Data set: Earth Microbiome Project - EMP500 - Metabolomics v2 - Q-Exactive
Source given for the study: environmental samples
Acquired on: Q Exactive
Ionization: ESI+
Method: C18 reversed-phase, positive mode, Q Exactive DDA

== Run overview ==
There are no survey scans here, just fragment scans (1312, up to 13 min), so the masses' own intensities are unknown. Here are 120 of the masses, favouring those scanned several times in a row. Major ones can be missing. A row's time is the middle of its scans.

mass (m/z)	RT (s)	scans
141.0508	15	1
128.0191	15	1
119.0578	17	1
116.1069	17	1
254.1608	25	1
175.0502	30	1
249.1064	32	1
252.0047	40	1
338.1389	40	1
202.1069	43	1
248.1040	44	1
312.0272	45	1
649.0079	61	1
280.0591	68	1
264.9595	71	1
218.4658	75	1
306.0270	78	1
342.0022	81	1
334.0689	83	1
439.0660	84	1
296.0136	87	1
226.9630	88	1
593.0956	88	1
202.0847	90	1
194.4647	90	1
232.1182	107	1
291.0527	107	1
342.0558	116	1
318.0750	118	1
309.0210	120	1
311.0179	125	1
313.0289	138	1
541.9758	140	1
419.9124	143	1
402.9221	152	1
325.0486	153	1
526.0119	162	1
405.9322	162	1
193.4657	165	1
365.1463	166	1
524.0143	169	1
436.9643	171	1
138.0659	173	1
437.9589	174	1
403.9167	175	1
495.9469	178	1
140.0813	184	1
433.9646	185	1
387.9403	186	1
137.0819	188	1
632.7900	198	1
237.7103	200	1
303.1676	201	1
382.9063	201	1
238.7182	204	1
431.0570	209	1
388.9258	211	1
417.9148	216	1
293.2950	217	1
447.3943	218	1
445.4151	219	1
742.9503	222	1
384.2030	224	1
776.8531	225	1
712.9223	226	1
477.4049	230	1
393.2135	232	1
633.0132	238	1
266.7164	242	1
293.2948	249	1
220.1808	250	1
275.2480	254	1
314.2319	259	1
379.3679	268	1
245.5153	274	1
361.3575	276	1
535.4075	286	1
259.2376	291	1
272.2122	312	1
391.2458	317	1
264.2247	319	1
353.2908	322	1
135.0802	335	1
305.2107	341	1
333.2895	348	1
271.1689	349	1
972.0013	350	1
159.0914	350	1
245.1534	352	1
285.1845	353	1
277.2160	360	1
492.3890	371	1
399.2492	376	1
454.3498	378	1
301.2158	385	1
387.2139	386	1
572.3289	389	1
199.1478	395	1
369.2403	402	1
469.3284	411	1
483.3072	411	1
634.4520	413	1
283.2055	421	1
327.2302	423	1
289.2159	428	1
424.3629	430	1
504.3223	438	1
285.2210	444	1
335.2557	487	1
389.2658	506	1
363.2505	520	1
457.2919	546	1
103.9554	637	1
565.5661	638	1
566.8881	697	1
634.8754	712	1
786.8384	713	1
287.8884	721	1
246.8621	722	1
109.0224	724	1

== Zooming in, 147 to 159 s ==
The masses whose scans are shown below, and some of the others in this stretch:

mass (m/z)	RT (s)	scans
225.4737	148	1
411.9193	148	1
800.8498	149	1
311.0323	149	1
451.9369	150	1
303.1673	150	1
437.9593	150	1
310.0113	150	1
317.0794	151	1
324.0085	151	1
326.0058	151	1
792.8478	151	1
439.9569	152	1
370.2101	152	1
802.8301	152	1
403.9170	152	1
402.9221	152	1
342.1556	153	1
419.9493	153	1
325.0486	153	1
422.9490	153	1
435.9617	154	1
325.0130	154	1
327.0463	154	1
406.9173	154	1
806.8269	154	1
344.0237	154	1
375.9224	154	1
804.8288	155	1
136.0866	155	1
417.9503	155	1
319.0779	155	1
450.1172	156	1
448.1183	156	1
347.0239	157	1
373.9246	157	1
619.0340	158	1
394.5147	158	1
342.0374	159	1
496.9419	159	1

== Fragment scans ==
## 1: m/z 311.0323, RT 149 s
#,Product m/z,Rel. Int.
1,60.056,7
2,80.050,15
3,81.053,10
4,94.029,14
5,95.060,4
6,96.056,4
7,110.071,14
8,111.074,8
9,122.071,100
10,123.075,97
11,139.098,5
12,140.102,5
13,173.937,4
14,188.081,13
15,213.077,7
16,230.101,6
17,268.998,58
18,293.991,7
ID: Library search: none. No confident formula. Small ions: 110.071 C5H8N3+, 94.029 C5H4NO+, 80.050 C5H6N+.

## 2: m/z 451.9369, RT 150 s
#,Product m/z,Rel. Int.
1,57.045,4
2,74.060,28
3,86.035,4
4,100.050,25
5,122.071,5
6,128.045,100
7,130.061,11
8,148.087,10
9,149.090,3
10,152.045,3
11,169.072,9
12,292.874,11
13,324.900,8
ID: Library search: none. No confident formula. Small ions: 169.072 C6H9N4O2+, 148.087 C8H10N3+, 100.050 C3H6N3O+, 74.060 C3H8NO+.

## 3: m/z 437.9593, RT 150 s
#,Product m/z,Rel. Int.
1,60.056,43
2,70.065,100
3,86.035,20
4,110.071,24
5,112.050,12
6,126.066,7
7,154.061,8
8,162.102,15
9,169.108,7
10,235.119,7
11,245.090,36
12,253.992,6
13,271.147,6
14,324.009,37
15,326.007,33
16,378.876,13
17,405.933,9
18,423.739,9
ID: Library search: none. No confident formula. Small ions: 169.108 C7H13N4O+, 162.102 C9H12N3+, 154.061 C6H8N3O2+, 126.066 C5H8N3O+, 112.050 C4H6N3O+, 110.071 C5H8N3+, 70.065 C4H8N+. Often a marker: 110.071 (histidine immonium), 70.065 (proline immonium); isomers are possible.

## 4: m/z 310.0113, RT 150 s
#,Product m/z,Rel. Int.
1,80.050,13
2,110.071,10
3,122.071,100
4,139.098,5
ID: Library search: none. No confident formula. Small ions: 80.050 C5H6N+.

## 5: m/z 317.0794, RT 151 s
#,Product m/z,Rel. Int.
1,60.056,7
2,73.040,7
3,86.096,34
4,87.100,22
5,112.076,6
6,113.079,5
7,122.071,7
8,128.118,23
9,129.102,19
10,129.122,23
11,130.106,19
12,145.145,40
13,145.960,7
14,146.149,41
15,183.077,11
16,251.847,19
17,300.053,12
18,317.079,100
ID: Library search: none. No confident formula. Mass differences fit NH3 to 300.053. Small ions: 129.102 C6H13N2O+, 122.071 C6H8N3+, 112.076 C6H10NO+, 86.096 C5H12N+, 73.040 C2H5N2O+. Often a marker: 86.096 (leucine or isoleucine immonium); isomers are possible.

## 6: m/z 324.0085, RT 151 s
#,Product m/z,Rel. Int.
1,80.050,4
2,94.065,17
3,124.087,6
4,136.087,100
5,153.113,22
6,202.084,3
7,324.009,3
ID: C11H11BrN5O2+; most likely C11H10BrN5O2 as [M+H]+. No structure assigned.
Structure candidates for C11H10BrN5O2 [M+H]+, most likely first:
  10Z-Hymenialdisine, NC1=NC(=O)C(=C2CCNC(=O)c3[nH]c(Br)cc32)N1, p=22%
  Nc1nc(O)c(C2=CCNC(=O)c3[nH]cc(Br)c32)[nH]1, p=10%
  not listed, p=68%
Peak formulas, by exact mass:
  80.050 = C5H6N+
  94.065 = C6H8N+
  136.087 = C7H10N3+
  324.009 = precursor

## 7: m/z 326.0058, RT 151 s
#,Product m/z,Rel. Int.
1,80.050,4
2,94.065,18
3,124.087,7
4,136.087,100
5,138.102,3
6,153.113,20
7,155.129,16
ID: C11H11BrN5O2+; most likely C11H10BrN5O2 as [M+H]+. No structure assigned. The selected precursor is its M+2 isotope peak.

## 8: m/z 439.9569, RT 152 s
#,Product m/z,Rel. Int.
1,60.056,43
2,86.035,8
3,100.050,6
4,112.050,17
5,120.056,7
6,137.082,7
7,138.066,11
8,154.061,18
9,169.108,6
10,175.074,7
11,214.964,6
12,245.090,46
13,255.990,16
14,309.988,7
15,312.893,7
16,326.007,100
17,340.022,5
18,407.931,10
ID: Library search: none. No confident formula. Mass differences fit CH4O to 407.931. Small ions: 169.108 C7H13N4O+, 154.061 C6H8N3O2+, 138.066 C6H8N3O+, 137.082 C6H9N4+, 120.056 C6H6N3+, 112.050 C4H6N3O+, 100.050 C3H6N3O+.

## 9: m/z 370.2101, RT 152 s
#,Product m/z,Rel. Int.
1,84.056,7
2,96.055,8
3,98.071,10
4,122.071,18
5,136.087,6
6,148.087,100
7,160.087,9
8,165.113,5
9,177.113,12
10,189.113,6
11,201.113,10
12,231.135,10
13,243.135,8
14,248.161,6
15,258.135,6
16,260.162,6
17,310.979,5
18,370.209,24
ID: C17H24N9O+; most likely C17H23N9O as [M+H]+. No structure assigned. Likely class: Carboxylic acids and derivatives.
Peak formulas, by exact mass:
  84.056 = C3H6N3+
  96.055 = C4H6N3+
  98.071 = C4H8N3+
  122.071 = C6H8N3+
  136.087 = C7H10N3+
  148.087 = C8H10N3+
  160.087 = C9H10N3+
  165.113 = C8H13N4+
  189.113 = C10H13N4+
  201.113 = C11H13N4+
  231.135 = C11H15N6+
  243.135 = C12H15N6+
  248.161 = C11H18N7+
  258.135 = C13H16N5O+
  260.162 = C12H18N7+
  370.209 = precursor

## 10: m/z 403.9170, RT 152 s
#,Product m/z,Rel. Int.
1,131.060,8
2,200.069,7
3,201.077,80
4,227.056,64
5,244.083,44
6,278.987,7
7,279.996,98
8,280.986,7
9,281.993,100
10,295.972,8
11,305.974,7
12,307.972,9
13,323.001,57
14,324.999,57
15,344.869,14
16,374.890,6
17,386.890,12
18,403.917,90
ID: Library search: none. No confident formula. Mass differences fit NH3 to 386.890. Small ions: 131.060 C8H7N2+.

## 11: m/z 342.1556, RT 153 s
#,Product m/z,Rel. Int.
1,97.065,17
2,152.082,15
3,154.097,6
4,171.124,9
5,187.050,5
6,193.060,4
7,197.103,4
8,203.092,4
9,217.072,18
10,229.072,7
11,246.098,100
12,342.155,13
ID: Best ion formula, uncertain: C17H20N5O3+.
Peak formulas, by exact mass:
  97.065 = C6H9O+
  152.082 = C7H10N3O+
  154.097 = C7H12N3O+
  171.124 = C7H15N4O+
  187.050 = C10H7N2O2+
  193.060 = C9H9N2O3+
  197.103 = C8H13N4O2+
  203.092 = C10H11N4O+
  217.072 = C10H9N4O2+
  229.072 = C11H9N4O2+
  246.098 = C11H12N5O2+ loss of C6H8O
  342.155 = precursor

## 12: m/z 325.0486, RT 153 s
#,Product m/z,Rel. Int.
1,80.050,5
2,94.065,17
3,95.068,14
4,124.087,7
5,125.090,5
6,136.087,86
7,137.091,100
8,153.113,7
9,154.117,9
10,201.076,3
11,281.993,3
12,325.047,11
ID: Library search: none. No confident formula. Small ions: 124.087 C6H10N3+, 94.065 C6H8N+.

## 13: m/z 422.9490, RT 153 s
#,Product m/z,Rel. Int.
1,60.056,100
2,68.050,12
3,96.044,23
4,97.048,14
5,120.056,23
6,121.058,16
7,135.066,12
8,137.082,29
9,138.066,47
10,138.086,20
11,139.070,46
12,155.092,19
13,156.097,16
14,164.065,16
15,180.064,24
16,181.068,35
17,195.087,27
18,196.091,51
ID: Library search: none. No confident formula. Small ions: 155.092 C6H11N4O+, 138.066 C6H8N3O+, 137.082 C6H9N4+, 135.066 C6H7N4+, 120.056 C6H6N3+, 96.044 C5H6NO+, 68.050 C4H6N+.

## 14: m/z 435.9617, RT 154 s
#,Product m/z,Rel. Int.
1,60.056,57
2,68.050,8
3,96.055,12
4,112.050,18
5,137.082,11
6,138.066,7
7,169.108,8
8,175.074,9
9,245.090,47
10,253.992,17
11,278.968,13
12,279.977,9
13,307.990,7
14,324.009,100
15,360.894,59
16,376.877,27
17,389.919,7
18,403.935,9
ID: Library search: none. Formula candidates: C18H13BrCl2N3O+ 0.15. Small ions: 169.108 C7H13N4O+, 138.066 C6H8N3O+, 137.082 C6H9N4+, 112.050 C4H6N3O+, 96.055 C4H6N3+, 68.050 C4H6N+.

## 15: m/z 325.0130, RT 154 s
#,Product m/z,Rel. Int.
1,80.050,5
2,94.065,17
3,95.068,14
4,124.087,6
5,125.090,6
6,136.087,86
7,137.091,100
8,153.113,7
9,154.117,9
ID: Best ion formula, uncertain: C11H11BrN5O2+. The selected precursor is its M+1 isotope peak.

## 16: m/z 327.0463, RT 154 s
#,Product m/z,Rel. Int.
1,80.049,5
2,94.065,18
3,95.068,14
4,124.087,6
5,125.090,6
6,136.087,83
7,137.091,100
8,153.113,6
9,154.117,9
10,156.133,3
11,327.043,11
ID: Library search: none. No confident formula. Small ions: 124.087 C6H10N3+, 94.065 C6H8N+.

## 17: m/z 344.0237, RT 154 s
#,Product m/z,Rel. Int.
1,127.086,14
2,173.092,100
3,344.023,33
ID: Tentatively manzacidin A, CC1(COC(=O)c2cc(Br)c[nH]2)CC(C(=O)O)N=CN1 (C12H14BrN3O4, [M+H]+).
Structure candidates for C12H14BrN3O4 [M+H]+, most likely first:
  manzacidin A, CC1(COC(=O)c2cc(Br)c[nH]2)CC(C(=O)O)N=CN1, p=66%
  CC1(COC(=O)c2ccc(Br)[nH]2)CC(C(=O)O)N=CN1, p=4%
  not listed, p=30%
Peak formulas, by exact mass:
  127.086 = C6H11N2O+
  173.092 = C7H13N2O3+
  344.023 = precursor

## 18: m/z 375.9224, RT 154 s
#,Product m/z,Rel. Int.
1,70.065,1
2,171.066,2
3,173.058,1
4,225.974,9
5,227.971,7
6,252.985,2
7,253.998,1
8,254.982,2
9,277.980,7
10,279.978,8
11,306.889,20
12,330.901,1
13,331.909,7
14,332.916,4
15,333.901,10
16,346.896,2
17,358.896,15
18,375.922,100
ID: Likely inorganic or metal-containing ion.

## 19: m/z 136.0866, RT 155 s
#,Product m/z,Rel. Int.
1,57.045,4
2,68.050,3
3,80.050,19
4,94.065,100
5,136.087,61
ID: Ion formula C7H10N3+; adduct and structure open.
Peak formulas, by exact mass:
  57.045 = C2H5N2+ loss of C5H5N
  80.050 = C5H6N+ loss of C2H4N2
  94.065 = C6H8N+ loss of CH2N2
  136.087 = precursor

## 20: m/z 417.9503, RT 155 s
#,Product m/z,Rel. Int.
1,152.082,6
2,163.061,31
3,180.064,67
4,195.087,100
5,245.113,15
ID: Best ion formula, uncertain: C12H14Br2N5O2+. A better scan would help confirm this.
Structure candidates for C12H13Br2N5O2 [M+H]+, most likely first:
  CN1C(=O)C(=CCCNC(=O)c2cc(Br)c(Br)[nH]2)N=C1N, p=20%
  not listed, p=80%
Peak formulas, by exact mass:
  152.082 = C7H10N3O+
  163.061 = C7H7N4O+
  180.064 = C7H8N4O2+•
  195.087 = C8H11N4O2+

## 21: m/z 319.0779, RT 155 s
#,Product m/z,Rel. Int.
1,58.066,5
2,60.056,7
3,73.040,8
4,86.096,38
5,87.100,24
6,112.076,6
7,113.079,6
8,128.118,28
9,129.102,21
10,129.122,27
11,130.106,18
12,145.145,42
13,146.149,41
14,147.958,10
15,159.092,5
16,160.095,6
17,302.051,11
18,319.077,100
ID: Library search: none. No confident formula. Mass differences fit NH3 to 302.051. Small ions: 129.102 C6H13N2O+, 112.076 C6H10NO+, 86.096 C5H12N+, 73.040 C2H5N2O+. Often a marker: 86.096 (leucine or isoleucine immonium); isomers are possible.

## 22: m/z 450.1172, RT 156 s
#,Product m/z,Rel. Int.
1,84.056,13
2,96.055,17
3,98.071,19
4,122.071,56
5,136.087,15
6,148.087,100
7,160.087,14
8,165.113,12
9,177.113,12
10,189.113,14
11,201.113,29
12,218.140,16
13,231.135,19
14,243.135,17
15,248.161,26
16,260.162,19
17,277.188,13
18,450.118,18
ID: Best ion formula, uncertain: C17H23BrN9O+. The selected precursor is its M+2 isotope peak.

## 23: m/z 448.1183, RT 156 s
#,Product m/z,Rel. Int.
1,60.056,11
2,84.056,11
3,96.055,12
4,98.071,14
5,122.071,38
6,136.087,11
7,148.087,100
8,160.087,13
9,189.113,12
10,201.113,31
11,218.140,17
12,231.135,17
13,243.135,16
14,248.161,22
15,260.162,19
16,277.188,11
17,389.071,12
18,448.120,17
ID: C17H23BrN9O+; most likely C17H22BrN9O as [M+H]+. No structure assigned.
Structure candidates for C17H22BrN9O [M+H]+, most likely first:
  NCC1C(CNC(=O)c2cc(Br)c[nH]2)C(c2cnc(N)[nH]2)C1c1cnc(N)[nH]1 (in silico), p=11%
  NCC1C(c2cnc(N)[nH]2)C(CNC(=O)c2cc(Br)c[nH]2)C1c1cnc(N)[nH]1 (in silico), p=3%
  not listed, p=86%
Peak formulas, by exact mass:
  84.056 = C3H6N3+
  96.055 = C4H6N3+
  98.071 = C4H8N3+
  122.071 = C6H8N3+
  136.087 = C7H10N3+
  148.087 = C8H10N3+
  160.087 = C9H10N3+
  189.113 = C10H13N4+
  201.113 = C11H13N4+
  218.140 = C11H16N5+
  231.135 = C11H15N6+
  243.135 = C12H15N6+
  248.161 = C11H18N7+
  260.162 = C12H18N7+
  277.188 = C12H21N8+
  389.071 = C16H18BrN6O+ loss of CH5N3
  448.120 = precursor

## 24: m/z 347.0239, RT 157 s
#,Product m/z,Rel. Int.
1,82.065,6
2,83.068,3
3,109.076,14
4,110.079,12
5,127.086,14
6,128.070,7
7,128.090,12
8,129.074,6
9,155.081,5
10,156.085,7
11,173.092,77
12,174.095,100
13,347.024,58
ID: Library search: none. No confident formula. Small ions: 128.070 C6H10NO2+, 127.086 C6H11N2O+, 109.076 C6H9N2+, 82.065 C5H8N+.

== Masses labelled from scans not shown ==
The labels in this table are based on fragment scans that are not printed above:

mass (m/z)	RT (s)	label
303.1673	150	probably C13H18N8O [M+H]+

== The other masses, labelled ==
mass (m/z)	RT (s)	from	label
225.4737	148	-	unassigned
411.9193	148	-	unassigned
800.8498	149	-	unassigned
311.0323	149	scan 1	unassigned
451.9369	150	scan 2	unassigned
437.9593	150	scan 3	unassigned
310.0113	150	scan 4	unassigned
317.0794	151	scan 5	unassigned
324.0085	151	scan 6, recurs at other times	probably C11H10BrN5O2 [M+H]+ (perhaps background, or a peak's tail)
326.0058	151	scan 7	perhaps an isotope peak of C11H11BrN5O2+
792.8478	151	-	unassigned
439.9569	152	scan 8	unassigned
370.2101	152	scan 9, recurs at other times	probably C17H23N9O [M+H]+ (perhaps background, or a peak's tail)
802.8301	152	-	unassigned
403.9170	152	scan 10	unassigned
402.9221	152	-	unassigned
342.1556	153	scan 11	tentatively C17H20N5O3+
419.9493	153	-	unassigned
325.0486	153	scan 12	unassigned
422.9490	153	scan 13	unassigned
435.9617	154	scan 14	unassigned
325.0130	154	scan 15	perhaps an isotope peak of C11H11BrN5O2+
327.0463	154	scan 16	unassigned
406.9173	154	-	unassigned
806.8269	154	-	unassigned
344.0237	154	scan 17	tentatively manzacidin A, C12H14BrN3O4 [M+H]+
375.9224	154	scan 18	probably an inorganic or metal-containing ion
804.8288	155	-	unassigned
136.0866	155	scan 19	C7H10N3+
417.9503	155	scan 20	tentatively C12H14Br2N5O2+
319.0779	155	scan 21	unassigned
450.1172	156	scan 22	perhaps an isotope peak of C17H23BrN9O+
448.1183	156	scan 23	probably C17H22BrN9O [M+H]+
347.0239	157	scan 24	unassigned
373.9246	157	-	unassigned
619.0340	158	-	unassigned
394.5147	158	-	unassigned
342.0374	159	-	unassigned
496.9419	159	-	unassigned